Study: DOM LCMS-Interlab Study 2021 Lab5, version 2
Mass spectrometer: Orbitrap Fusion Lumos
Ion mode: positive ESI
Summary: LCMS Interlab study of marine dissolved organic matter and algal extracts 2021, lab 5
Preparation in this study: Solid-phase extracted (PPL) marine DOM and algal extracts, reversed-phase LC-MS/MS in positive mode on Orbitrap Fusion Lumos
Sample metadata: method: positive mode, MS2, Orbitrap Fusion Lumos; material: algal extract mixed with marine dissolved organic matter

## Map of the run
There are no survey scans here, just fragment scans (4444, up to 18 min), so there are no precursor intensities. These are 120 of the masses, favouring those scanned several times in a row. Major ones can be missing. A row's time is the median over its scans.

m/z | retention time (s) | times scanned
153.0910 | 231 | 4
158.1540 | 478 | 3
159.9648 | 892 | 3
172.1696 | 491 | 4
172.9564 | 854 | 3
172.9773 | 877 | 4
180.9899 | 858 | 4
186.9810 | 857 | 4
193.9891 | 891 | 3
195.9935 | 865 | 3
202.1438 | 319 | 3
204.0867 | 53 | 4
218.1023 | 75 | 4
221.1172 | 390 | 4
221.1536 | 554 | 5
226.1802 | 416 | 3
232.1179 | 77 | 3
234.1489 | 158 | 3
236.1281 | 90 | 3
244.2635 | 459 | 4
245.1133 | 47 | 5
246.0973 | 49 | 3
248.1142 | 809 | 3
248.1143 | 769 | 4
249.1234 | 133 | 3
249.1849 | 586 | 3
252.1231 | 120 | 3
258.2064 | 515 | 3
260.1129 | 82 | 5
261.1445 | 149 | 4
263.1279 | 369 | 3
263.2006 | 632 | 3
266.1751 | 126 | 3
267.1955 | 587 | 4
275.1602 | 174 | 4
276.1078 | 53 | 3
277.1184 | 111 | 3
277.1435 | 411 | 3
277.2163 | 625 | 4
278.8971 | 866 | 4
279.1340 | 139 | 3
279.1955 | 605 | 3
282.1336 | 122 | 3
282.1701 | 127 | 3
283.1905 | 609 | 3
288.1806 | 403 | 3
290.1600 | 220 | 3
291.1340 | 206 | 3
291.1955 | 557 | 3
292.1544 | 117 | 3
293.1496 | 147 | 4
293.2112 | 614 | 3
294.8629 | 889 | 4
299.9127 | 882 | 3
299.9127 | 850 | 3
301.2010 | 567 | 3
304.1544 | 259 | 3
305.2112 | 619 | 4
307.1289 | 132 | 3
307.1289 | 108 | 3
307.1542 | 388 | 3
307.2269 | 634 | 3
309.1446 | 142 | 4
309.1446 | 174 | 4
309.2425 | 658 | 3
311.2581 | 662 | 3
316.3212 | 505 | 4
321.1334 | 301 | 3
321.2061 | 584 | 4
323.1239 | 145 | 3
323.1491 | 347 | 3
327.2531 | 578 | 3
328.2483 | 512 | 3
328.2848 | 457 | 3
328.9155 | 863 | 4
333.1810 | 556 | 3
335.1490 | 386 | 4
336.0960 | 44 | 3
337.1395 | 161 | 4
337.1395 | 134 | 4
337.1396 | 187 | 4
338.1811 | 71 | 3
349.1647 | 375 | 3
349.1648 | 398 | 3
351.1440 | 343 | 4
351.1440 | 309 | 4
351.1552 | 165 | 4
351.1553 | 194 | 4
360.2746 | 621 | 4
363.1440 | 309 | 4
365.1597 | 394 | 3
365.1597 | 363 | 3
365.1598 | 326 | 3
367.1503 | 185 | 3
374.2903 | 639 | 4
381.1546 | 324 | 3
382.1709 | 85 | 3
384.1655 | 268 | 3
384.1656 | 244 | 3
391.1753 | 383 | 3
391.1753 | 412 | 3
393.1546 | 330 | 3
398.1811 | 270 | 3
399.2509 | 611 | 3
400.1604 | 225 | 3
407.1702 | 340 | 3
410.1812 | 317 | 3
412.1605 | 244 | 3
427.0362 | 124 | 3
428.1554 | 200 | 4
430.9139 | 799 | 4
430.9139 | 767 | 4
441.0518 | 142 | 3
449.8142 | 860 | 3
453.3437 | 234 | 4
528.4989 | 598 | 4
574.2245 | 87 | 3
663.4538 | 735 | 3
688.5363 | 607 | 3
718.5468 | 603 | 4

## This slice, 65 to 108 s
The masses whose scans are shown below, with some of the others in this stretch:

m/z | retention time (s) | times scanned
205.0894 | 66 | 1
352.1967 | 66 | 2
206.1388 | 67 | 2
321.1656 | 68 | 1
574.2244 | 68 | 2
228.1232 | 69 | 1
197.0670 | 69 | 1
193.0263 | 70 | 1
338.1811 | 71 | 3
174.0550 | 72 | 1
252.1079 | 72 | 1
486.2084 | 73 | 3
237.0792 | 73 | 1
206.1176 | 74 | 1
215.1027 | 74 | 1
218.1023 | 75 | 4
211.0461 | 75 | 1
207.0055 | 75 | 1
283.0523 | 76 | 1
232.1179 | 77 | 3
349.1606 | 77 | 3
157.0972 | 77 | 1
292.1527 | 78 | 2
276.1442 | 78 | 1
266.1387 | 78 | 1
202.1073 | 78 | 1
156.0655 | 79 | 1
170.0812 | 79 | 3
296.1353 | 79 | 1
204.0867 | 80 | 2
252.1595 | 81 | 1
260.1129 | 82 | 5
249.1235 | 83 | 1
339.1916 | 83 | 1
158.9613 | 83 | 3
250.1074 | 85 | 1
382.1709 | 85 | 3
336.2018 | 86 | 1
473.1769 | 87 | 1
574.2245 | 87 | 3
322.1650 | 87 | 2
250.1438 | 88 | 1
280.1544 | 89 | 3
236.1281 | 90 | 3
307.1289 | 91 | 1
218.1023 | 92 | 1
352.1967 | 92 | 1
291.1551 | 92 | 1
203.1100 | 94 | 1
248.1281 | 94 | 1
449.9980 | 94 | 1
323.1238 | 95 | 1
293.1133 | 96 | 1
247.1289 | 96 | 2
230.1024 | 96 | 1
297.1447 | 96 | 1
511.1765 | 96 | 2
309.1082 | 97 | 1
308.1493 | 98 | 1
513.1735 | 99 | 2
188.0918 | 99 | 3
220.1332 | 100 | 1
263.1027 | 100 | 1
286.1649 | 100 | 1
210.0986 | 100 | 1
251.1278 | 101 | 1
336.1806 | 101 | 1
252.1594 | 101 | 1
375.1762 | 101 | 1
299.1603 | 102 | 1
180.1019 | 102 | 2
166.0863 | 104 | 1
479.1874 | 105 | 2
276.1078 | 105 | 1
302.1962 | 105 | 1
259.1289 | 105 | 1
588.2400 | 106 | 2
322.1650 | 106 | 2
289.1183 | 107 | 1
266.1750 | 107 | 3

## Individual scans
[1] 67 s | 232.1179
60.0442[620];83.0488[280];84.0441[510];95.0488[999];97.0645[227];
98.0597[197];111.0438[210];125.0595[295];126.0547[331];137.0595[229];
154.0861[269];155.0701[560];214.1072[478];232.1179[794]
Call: The ion is C10H18NO5+.
Annotated peaks: 60.0442 C2H6NO+; 83.0488 C5H7O+; 84.0441 C4H6NO+; 95.0488 C6H7O+; 97.0645 C6H9O+; 98.0597 C5H8NO+; 111.0438 C6H7O2+; 125.0595 C7H9O2+; 126.0547 C6H8NO2+; 137.0595 C8H9O2+; 154.0861 C8H12NO2+ loss of C2H6O3; 155.0701 C8H11O3+ loss of C2H7NO2; 214.1072 C10H16NO4+ loss of H2O; 232.1179 precursor

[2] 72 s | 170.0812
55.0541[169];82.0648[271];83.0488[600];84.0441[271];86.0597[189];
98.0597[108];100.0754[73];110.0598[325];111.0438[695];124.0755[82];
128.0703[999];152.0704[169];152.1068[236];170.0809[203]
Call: The ion is C8H12NO3+.
Annotated peaks: 55.0541 C4H7+; 82.0648 C5H8N+ loss of C3H4O3; 83.0488 C5H7O+ loss of C3H5NO2; 84.0441 C4H6NO+ loss of C4H6O2; 86.0597 C4H8NO+ loss of C4H4O2; 98.0597 C5H8NO+ loss of C3H4O2; 100.0754 C5H10NO+ loss of C3H2O2; 110.0598 C6H8NO+ loss of C2H4O2; 111.0438 C6H7O2+ loss of C2H5NO; 124.0755 C7H10NO+ loss of CH2O2; 128.0703 C6H10NO2+ loss of C2H2O; 152.0704 C8H10NO2+ loss of H2O; 170.0809 precursor

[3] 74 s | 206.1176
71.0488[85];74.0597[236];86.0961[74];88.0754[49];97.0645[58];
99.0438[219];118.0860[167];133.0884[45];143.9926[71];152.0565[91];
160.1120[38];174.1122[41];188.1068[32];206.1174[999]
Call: The ion is C12H16NO2+.
Annotated peaks: 71.0488 C4H7O+; 74.0597 C3H8NO+; 86.0961 C5H12N+; 88.0754 C4H10NO+; 97.0645 C6H9O+; 99.0438 C5H7O2+; 118.0860 C5H12NO2+ loss of C7H4; 160.1120 C11H14N+ loss of CH2O2; 188.1068 C12H14NO+ loss of H2O; 206.1174 precursor

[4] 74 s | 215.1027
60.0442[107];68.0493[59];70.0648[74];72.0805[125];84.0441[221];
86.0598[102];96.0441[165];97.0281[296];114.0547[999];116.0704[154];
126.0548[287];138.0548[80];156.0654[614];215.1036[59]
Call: The ion is C9H15N2O4+.
Annotated peaks: 60.0442 C2H6NO+; 68.0493 C4H6N+; 70.0648 C4H8N+; 72.0805 C4H10N+; 84.0441 C4H6NO+; 86.0598 C4H8NO+; 96.0441 C5H6NO+; 97.0281 C5H5O2+; 114.0547 C5H8NO2+; 116.0704 C5H10NO2+ loss of C4H5NO2; 126.0548 C6H8NO2+ loss of C3H7NO2; 138.0548 C7H8NO2+ loss of C2H7NO2; 156.0654 C7H10NO3+ loss of C2H5NO; 215.1036 precursor

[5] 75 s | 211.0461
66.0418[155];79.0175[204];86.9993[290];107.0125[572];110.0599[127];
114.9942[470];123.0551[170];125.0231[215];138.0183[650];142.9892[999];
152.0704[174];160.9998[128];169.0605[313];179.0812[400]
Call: Fragments with one fitting formula: 123.0551 C6H7N2O+, 79.0175 C5H3O+. No formula scored well. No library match.

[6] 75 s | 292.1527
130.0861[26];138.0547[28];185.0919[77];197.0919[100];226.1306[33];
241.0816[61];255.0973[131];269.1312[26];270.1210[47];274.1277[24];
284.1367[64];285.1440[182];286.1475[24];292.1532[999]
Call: Fragments with one fitting formula: 138.0547 C7H8NO2+, 130.0861 C6H12NO2+. No formula scored well. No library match.

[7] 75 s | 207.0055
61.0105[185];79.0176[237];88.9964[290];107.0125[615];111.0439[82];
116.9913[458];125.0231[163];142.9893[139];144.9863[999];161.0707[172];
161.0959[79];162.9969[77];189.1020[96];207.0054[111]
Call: Best ion formula, uncertain: C8H8KO4+. This ion alone may not settle the call.

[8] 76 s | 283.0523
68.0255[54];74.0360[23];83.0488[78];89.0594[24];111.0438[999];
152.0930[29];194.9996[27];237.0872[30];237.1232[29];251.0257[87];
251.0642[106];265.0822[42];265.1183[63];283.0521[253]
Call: Ranked ion formulas (unconfirmed): C17H12ClO2+, score 0.73. Under C17H12ClO2+: fragments: 251.0257 C16H8ClO+, 111.0438 C6H7O2+, 83.0488 C5H7O+. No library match.

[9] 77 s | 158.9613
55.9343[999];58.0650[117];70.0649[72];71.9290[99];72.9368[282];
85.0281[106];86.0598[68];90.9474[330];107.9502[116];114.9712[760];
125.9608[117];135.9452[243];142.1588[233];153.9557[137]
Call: Reads as salt cluster ion.

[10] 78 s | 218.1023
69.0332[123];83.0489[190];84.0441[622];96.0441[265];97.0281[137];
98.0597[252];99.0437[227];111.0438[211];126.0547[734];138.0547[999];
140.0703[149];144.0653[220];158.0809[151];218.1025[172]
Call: The ion is C9H16NO5+.
Annotated peaks: 69.0332 C4H5O+; 83.0489 C5H7O+; 84.0441 C4H6NO+; 96.0441 C5H6NO+; 97.0281 C5H5O2+; 98.0597 C5H8NO+; 99.0437 C5H7O2+; 111.0438 C6H7O2+; 126.0547 C6H8NO2+ loss of C3H8O3; 138.0547 C7H8NO2+; 140.0703 C7H10NO2+ loss of C2H6O3; 144.0653 C6H10NO3+ loss of C3H6O2; 158.0809 C7H12NO3+ loss of C2H4O2; 218.1025 precursor

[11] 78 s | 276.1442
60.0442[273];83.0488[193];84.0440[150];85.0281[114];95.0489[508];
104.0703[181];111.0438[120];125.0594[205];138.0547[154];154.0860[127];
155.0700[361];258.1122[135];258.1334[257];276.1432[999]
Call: The ion is C12H22NO6+.
Annotated peaks: 60.0442 C2H6NO+; 83.0488 C5H7O+; 84.0440 C4H6NO+; 85.0281 C4H5O2+; 95.0489 C6H7O+; 104.0703 C4H10NO2+; 111.0438 C6H7O2+; 125.0594 C7H9O2+; 138.0547 C7H8NO2+; 154.0860 C8H12NO2+; 155.0700 C8H11O3+; 258.1334 C12H20NO5+ loss of H2O; 276.1432 precursor

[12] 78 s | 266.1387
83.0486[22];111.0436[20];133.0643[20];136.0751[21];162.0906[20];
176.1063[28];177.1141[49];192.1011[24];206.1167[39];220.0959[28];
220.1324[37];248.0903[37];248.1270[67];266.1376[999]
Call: The ion is C14H20NO4+.
Annotated peaks: 83.0486 C5H7O+; 111.0436 C6H7O2+; 133.0643 C9H9O+; 136.0751 C8H10NO+; 162.0906 C10H12NO+; 176.1063 C11H14NO+ loss of C3H6O3; 192.1011 C11H14NO2+ loss of C3H6O2; 206.1167 C12H16NO2+ loss of C2H4O2; 220.0959 C12H14NO3+ loss of C2H6O; 220.1324 C13H18NO2+ loss of CH2O2; 248.1270 C14H18NO3+ loss of H2O; 266.1376 precursor

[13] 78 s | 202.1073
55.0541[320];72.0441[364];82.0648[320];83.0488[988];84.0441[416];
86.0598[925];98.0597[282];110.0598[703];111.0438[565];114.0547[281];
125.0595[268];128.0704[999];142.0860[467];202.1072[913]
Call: The ion is C9H16NO4+.
Annotated peaks: 55.0541 C4H7+; 72.0441 C3H6NO+; 82.0648 C5H8N+; 83.0488 C5H7O+; 84.0441 C4H6NO+; 86.0598 C4H8NO+; 98.0597 C5H8NO+; 110.0598 C6H8NO+ loss of C3H8O3; 111.0438 C6H7O2+ loss of C3H9NO2; 114.0547 C5H8NO2+ loss of C4H8O2; 125.0595 C7H9O2+ loss of C2H7NO2; 128.0704 C6H10NO2+ loss of C3H6O2; 142.0860 C7H12NO2+ loss of C2H4O2; 202.1072 precursor

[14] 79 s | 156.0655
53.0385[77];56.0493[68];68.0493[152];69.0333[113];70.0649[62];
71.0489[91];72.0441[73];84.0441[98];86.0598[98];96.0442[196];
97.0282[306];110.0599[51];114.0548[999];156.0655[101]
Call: The ion is C7H10NO3+.
Annotated peaks: 53.0385 C4H5+; 56.0493 C3H6N+; 68.0493 C4H6N+ loss of C3H4O3; 69.0333 C4H5O+ loss of C3H5NO2; 70.0649 C4H8N+ loss of C3H2O3; 71.0489 C4H7O+ loss of C3H3NO2; 72.0441 C3H6NO+ loss of C4H4O2; 84.0441 C4H6NO+ loss of C3H4O2; 86.0598 C4H8NO+ loss of C3H2O2; 96.0442 C5H6NO+ loss of C2H4O2; 97.0282 C5H5O2+ loss of C2H5NO; 110.0599 C6H8NO+ loss of CH2O2; 114.0548 C5H8NO2+ loss of C2H2O; 156.0655 precursor

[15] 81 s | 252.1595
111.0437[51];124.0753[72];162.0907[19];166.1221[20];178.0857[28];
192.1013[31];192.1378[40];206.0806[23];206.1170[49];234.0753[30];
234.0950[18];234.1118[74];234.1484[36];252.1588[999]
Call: Best ion formula, uncertain: C14H22NO3+.
Annotated peaks: 111.0437 C6H7O2+; 124.0753 C7H10NO+; 162.0907 C10H12NO+ loss of C4H10O2; 166.1221 C10H16NO+ loss of C4H6O2; 178.0857 C10H12NO2+ loss of C4H10O; 192.1013 C11H14NO2+ loss of C3H8O; 192.1378 C12H18NO+ loss of C2H4O2; 206.1170 C12H16NO2+ loss of C2H6O; 234.1484 C14H20NO2+ loss of H2O; 252.1588 precursor

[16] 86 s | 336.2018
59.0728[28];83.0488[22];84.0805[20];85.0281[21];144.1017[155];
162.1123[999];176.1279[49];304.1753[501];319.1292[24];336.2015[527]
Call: Likely formula C15H29NO7 ([M+H]+, ion C15H30NO7+).
Annotated peaks: 144.1017 C7H14NO2+; 162.1123 C7H16NO3+; 176.1279 C8H18NO3+; 304.1753 C14H26NO6+ loss of CH4O; 336.2015 precursor

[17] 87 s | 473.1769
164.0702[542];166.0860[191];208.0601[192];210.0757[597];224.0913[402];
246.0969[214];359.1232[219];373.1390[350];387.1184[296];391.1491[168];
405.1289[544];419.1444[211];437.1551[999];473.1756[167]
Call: Probably not a sample metabolite as such: calcium adduct ion, CaC16H35NO12+.

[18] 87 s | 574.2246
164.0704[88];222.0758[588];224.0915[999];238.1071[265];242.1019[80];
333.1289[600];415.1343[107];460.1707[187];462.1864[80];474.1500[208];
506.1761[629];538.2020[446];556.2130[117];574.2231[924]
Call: Losses from the precursor: H2O to 556.2130, 2 H2O to 538.2020. Ranked ion formulas (unconfirmed): C24H36N3O13+, score 0.40. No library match.

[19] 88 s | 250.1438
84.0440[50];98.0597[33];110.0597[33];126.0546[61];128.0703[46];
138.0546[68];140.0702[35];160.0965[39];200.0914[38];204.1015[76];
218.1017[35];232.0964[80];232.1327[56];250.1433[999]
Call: The ion is C14H20NO3+.
Annotated peaks: 84.0440 C4H6NO+; 98.0597 C5H8NO+; 110.0597 C6H8NO+; 126.0546 C6H8NO2+; 128.0703 C6H10NO2+; 138.0546 C7H8NO2+; 140.0702 C7H10NO2+; 160.0965 C7H14NO3+ loss of C7H6; 204.1015 C12H14NO2+ loss of C2H6O; 232.1327 C14H18NO2+ loss of H2O; 250.1433 precursor

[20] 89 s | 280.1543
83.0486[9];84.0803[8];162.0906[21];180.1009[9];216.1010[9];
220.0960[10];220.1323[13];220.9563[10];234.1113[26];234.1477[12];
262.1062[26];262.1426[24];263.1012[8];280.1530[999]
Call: The ion is C15H22NO4+.
Annotated peaks: 83.0486 C5H7O+; 84.0803 C5H10N+; 162.0906 C10H12NO+; 180.1009 C10H14NO2+; 216.1010 C13H14NO2+; 220.0960 C12H14NO3+ loss of C3H8O; 220.1323 C13H18NO2+ loss of C2H4O2; 234.1113 C13H16NO3+ loss of C2H6O; 234.1477 C14H20NO2+ loss of CH2O2; 262.1426 C15H20NO3+ loss of H2O; 280.1530 precursor

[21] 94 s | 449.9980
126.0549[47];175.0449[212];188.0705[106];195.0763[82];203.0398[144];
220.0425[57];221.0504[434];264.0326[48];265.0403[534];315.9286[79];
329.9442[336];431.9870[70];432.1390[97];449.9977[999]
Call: Losses from the precursor: H2O to 431.9870. Ranked ion formulas (unconfirmed): C18H13ClN3O5S2+, score 0.56. Top candidate: [M+H]+ of C18H12ClN3O5S2. Under C18H13ClN3O5S2+: peaks explained: 431.9870 C18H11ClN3O4S2+, 265.0403 C17H10ClO+, 220.0425 C11H10NO2S+, 188.0705 C11H10NO2+, 126.0549 C6H8NO2+. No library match.

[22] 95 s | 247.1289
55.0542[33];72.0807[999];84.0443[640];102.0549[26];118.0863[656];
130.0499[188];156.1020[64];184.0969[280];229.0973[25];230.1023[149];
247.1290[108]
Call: [M+H]+ of C10H18N2O5, probably gamma-glutamylvaline, CC(C)C(NC(=O)CCC(N)C(=O)O)C(=O)O. Class: Carboxylic acids and derivatives.
Annotated peaks: 72.0807 C4H10N+ valine immonium; 84.0443 C4H6NO+; 118.0863 C5H12NO2+ (piece *NC(C(=O)O)C(C)C); 130.0499 C5H8NO3+ (piece *C(=O)CCC(N)C(=O)O); 156.1020 C8H14NO2+ loss of C2H5NO3; 184.0969 C9H14NO3+ loss of CH5NO2; 230.1023 C10H16NO5+ loss of NH3; 247.1290 precursor
Chance of each structure for C10H18N2O5 [M+H]+: gamma-glutamylvaline, CC(C)C(NC(=O)CCC(N)C(=O)O)C(=O)O 71%; 2-amino-5-[[(1S)-1-carboxybutyl]amino]-5-oxopentanoic acid, CCCC(NC(=O)CCC(N)C(=O)O)C(=O)O 4%; none of these 25%

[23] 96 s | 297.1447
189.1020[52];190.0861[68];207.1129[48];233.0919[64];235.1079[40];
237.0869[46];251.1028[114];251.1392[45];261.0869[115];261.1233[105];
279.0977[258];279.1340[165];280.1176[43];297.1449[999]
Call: Best ion formula, uncertain: C14H21N2O5+. This ion alone may not settle the call.
Annotated peaks: 189.1020 C11H13N2O+; 190.0861 C11H12NO2+; 207.1129 C11H15N2O2+ loss of C3H6O3; 233.0919 C12H13N2O3+; 235.1079 C12H15N2O3+ loss of C2H6O2; 237.0869 C11H13N2O4+ loss of C3H8O; 251.1028 C12H15N2O4+ loss of C2H6O; 251.1392 C13H19N2O3+ loss of CH2O2; 261.1233 C14H17N2O3+ loss of 2 H2O; 279.1340 C14H19N2O4+ loss of H2O; 280.1176 C14H18NO5+ loss of NH3; 297.1449 precursor

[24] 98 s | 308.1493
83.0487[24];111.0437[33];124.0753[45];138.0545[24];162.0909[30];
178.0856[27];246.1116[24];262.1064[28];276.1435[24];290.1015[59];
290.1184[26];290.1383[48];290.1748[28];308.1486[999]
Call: The ion is C16H22NO5+.
Annotated peaks: 83.0487 C5H7O+; 111.0437 C6H7O2+; 124.0753 C7H10NO+; 138.0545 C7H8NO2+; 162.0909 C10H12NO+; 178.0856 C10H12NO2+; 246.1116 C14H16NO3+ loss of C2H6O2; 262.1064 C14H16NO4+ loss of C2H6O; 290.1383 C16H20NO4+ loss of H2O; 308.1486 precursor

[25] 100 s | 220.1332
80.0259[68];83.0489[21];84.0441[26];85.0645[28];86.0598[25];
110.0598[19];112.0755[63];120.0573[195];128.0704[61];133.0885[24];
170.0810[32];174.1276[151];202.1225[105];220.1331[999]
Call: Likely formula C13H17NO2 ([M+H]+, ion C13H18NO2+).
Annotated peaks: 80.0259 C5H4O+•; 83.0489 C5H7O+; 84.0441 C4H6NO+; 85.0645 C5H9O+; 86.0598 C4H8NO+; 110.0598 C6H8NO+; 112.0755 C6H10NO+; 120.0573 C8H8O+•; 128.0704 C6H10NO2+ loss of C7H8; 174.1276 C12H16N+ loss of CH2O2; 202.1225 C13H16NO+ loss of H2O; 220.1331 precursor

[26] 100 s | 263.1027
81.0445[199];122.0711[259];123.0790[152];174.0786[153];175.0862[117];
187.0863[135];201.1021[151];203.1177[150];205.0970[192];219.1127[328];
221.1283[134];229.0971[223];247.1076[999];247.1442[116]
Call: The ion is C13H15N2O4+. This scan alone may not settle the call.

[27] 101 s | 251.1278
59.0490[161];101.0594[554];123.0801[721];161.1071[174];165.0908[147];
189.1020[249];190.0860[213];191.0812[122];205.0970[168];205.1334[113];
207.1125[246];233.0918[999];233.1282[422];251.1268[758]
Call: Likely formula C14H18O4 ([M+H]+, ion C14H19O4+).

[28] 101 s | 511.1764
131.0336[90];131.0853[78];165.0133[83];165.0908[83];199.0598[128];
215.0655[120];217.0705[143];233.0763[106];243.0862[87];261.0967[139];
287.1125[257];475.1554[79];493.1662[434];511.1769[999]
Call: Ranked ion formulas (unconfirmed): C19H31N2O14+, score 0.71. Under C19H31N2O14+: assigned product ions: 493.1662 C19H29N2O13+, 475.1554 C19H27N2O12+, 287.1125 C13H19O7+, 261.0967 C11H17O7+, 243.0862 C11H15O6+, 233.0763 C8H13N2O6+, 217.0705 C9H13O6+, 215.0655 C8H11N2O5+, 199.0598 C9H11O5+, 165.0908 C10H13O2+, 165.0133 C3H5N2O6+, 131.0853 C10H11+, 131.0336 C5H7O4+. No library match.

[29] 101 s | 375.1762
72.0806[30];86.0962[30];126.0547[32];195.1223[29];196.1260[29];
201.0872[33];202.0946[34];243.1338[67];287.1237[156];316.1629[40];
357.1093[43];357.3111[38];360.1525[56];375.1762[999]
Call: Best ion formula, uncertain: C16H27N2O8+.
Annotated peaks: 72.0806 C4H10N+; 86.0962 C5H12N+; 126.0547 C6H8NO2+; 195.1223 C8H19O5+; 201.0872 C8H13N2O4+; 243.1338 C11H19N2O4+; 287.1237 C12H19N2O6+ loss of C4H8O2; 316.1629 C14H24N2O6+•; 360.1525 C15H24N2O8+•; 375.1762 precursor

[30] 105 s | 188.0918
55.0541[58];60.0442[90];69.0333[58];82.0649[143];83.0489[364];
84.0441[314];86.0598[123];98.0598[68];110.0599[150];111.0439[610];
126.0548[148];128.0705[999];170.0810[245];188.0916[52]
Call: The ion is C8H14NO4+. Class: Organooxygen compounds.
Annotated peaks: 55.0541 C4H7+; 60.0442 C2H6NO+; 69.0333 C4H5O+; 82.0649 C5H8N+; 83.0489 C5H7O+; 84.0441 C4H6NO+; 86.0598 C4H8NO+; 98.0598 C5H8NO+ loss of C3H6O3; 110.0599 C6H8NO+ loss of C2H6O3; 111.0439 C6H7O2+ loss of C2H7NO2; 126.0548 C6H8NO2+ loss of C2H6O2; 128.0705 C6H10NO2+ loss of C2H4O2; 170.0810 C8H12NO3+ loss of H2O; 188.0916 precursor

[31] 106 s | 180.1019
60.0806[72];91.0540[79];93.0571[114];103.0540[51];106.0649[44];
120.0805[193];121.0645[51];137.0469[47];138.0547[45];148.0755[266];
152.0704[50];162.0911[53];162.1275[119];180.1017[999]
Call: The ion is C10H14NO2+.
Annotated peaks: 60.0806 C3H10N+; 91.0540 C7H7+ loss of C3H7NO2; 93.0571 C6H7N+•; 103.0540 C8H7+ loss of C2H7NO2; 106.0649 C7H8N+ loss of C3H6O2; 120.0805 C8H10N+ loss of C2H4O2; 121.0645 C8H9O+ loss of C2H5NO; 137.0469 C7H7NO2+•; 138.0547 C7H8NO2+ loss of C3H6; 148.0755 C9H10NO+ loss of CH4O; 152.0704 C8H10NO2+ loss of C2H4; 162.0911 C10H12NO+ loss of H2O; 180.1017 precursor

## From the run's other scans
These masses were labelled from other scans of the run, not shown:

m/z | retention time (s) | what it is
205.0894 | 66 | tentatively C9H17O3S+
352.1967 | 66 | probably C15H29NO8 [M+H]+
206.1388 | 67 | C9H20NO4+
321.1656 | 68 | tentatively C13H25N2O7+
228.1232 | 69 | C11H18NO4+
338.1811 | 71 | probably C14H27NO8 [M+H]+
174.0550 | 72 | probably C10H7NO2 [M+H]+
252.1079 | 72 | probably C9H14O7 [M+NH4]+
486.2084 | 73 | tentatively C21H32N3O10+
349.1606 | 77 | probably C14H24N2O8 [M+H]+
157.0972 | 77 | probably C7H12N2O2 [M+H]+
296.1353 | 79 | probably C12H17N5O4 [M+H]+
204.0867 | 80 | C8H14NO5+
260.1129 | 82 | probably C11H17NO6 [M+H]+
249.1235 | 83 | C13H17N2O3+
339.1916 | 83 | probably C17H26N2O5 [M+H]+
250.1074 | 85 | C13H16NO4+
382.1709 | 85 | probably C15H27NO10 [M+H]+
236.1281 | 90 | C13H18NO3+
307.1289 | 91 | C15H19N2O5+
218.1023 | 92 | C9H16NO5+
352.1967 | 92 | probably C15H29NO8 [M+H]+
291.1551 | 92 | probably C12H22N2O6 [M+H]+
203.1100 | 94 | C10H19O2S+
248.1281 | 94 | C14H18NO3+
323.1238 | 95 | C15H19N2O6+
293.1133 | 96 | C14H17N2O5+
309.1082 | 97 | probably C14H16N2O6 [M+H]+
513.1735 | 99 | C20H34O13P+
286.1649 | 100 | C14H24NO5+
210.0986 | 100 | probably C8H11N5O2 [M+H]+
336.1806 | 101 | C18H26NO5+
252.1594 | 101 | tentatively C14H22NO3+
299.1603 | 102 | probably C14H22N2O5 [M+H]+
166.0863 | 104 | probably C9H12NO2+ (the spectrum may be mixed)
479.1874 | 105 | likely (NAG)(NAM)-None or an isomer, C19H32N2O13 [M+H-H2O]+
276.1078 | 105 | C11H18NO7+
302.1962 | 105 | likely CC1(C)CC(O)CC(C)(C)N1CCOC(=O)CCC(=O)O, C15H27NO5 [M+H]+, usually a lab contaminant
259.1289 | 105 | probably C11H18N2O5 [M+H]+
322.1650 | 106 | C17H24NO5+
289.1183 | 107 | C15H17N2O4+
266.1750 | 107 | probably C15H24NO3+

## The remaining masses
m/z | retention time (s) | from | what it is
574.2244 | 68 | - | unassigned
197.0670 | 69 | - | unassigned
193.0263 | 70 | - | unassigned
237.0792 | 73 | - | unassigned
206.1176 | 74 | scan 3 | C12H16NO2+
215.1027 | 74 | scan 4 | C9H15N2O4+
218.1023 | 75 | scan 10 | C9H16NO5+
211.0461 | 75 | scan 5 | unassigned
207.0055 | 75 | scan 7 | tentatively C8H8KO4+
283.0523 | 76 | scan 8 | unassigned
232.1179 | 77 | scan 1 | C10H18NO5+
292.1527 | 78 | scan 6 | unassigned
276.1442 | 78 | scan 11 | C12H22NO6+
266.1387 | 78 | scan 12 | C14H20NO4+
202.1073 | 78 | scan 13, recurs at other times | C9H16NO4+ (perhaps background, or a peak's tail)
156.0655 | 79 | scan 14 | C7H10NO3+
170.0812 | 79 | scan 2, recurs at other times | C8H12NO3+ (perhaps background, or a peak's tail)
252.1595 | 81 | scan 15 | tentatively C14H22NO3+
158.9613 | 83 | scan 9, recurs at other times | probably a salt cluster ion (perhaps background, or a peak's tail)
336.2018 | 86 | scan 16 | probably C15H29NO7 [M+H]+
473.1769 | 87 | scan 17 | probably a calcium adduct ion
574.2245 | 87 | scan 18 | unassigned
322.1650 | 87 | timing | probably [M+H-NH3]+ of the molecule that gives 339.1916 (C17H26N2O5)
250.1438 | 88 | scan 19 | C14H20NO3+
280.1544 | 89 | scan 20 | C15H22NO4+
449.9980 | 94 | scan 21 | unassigned
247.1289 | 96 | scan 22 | likely gamma-glutamylvaline, C10H18N2O5 [M+H]+
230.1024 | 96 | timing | probably [M+H-NH3]+ of the molecule that gives 247.1289 (likely gamma-glutamylvaline)
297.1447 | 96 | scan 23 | tentatively C14H21N2O5+
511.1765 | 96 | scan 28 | unassigned
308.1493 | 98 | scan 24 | C16H22NO5+
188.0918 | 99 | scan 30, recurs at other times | C8H14NO4+ (perhaps background, or a peak's tail)
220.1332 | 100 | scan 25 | probably C13H17NO2 [M+H]+
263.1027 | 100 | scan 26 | probably C13H15N2O4+
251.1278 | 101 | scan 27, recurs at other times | probably C14H18O4 [M+H]+ (perhaps background, or a peak's tail)
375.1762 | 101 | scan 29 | tentatively C16H27N2O8+
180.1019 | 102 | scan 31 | C10H14NO2+
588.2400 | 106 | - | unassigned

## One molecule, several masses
- At 83 s, 2 masses probably come from one molecule, C17H26N2O5: 339.1916 [M+H]+ and 322.1650 [M+H-NH3]+.
- At 96 s, 2 masses probably come from one molecule, likely gamma-glutamylvaline (C10H18N2O5): 247.1289 [M+H]+ and 230.1024 [M+H-NH3]+.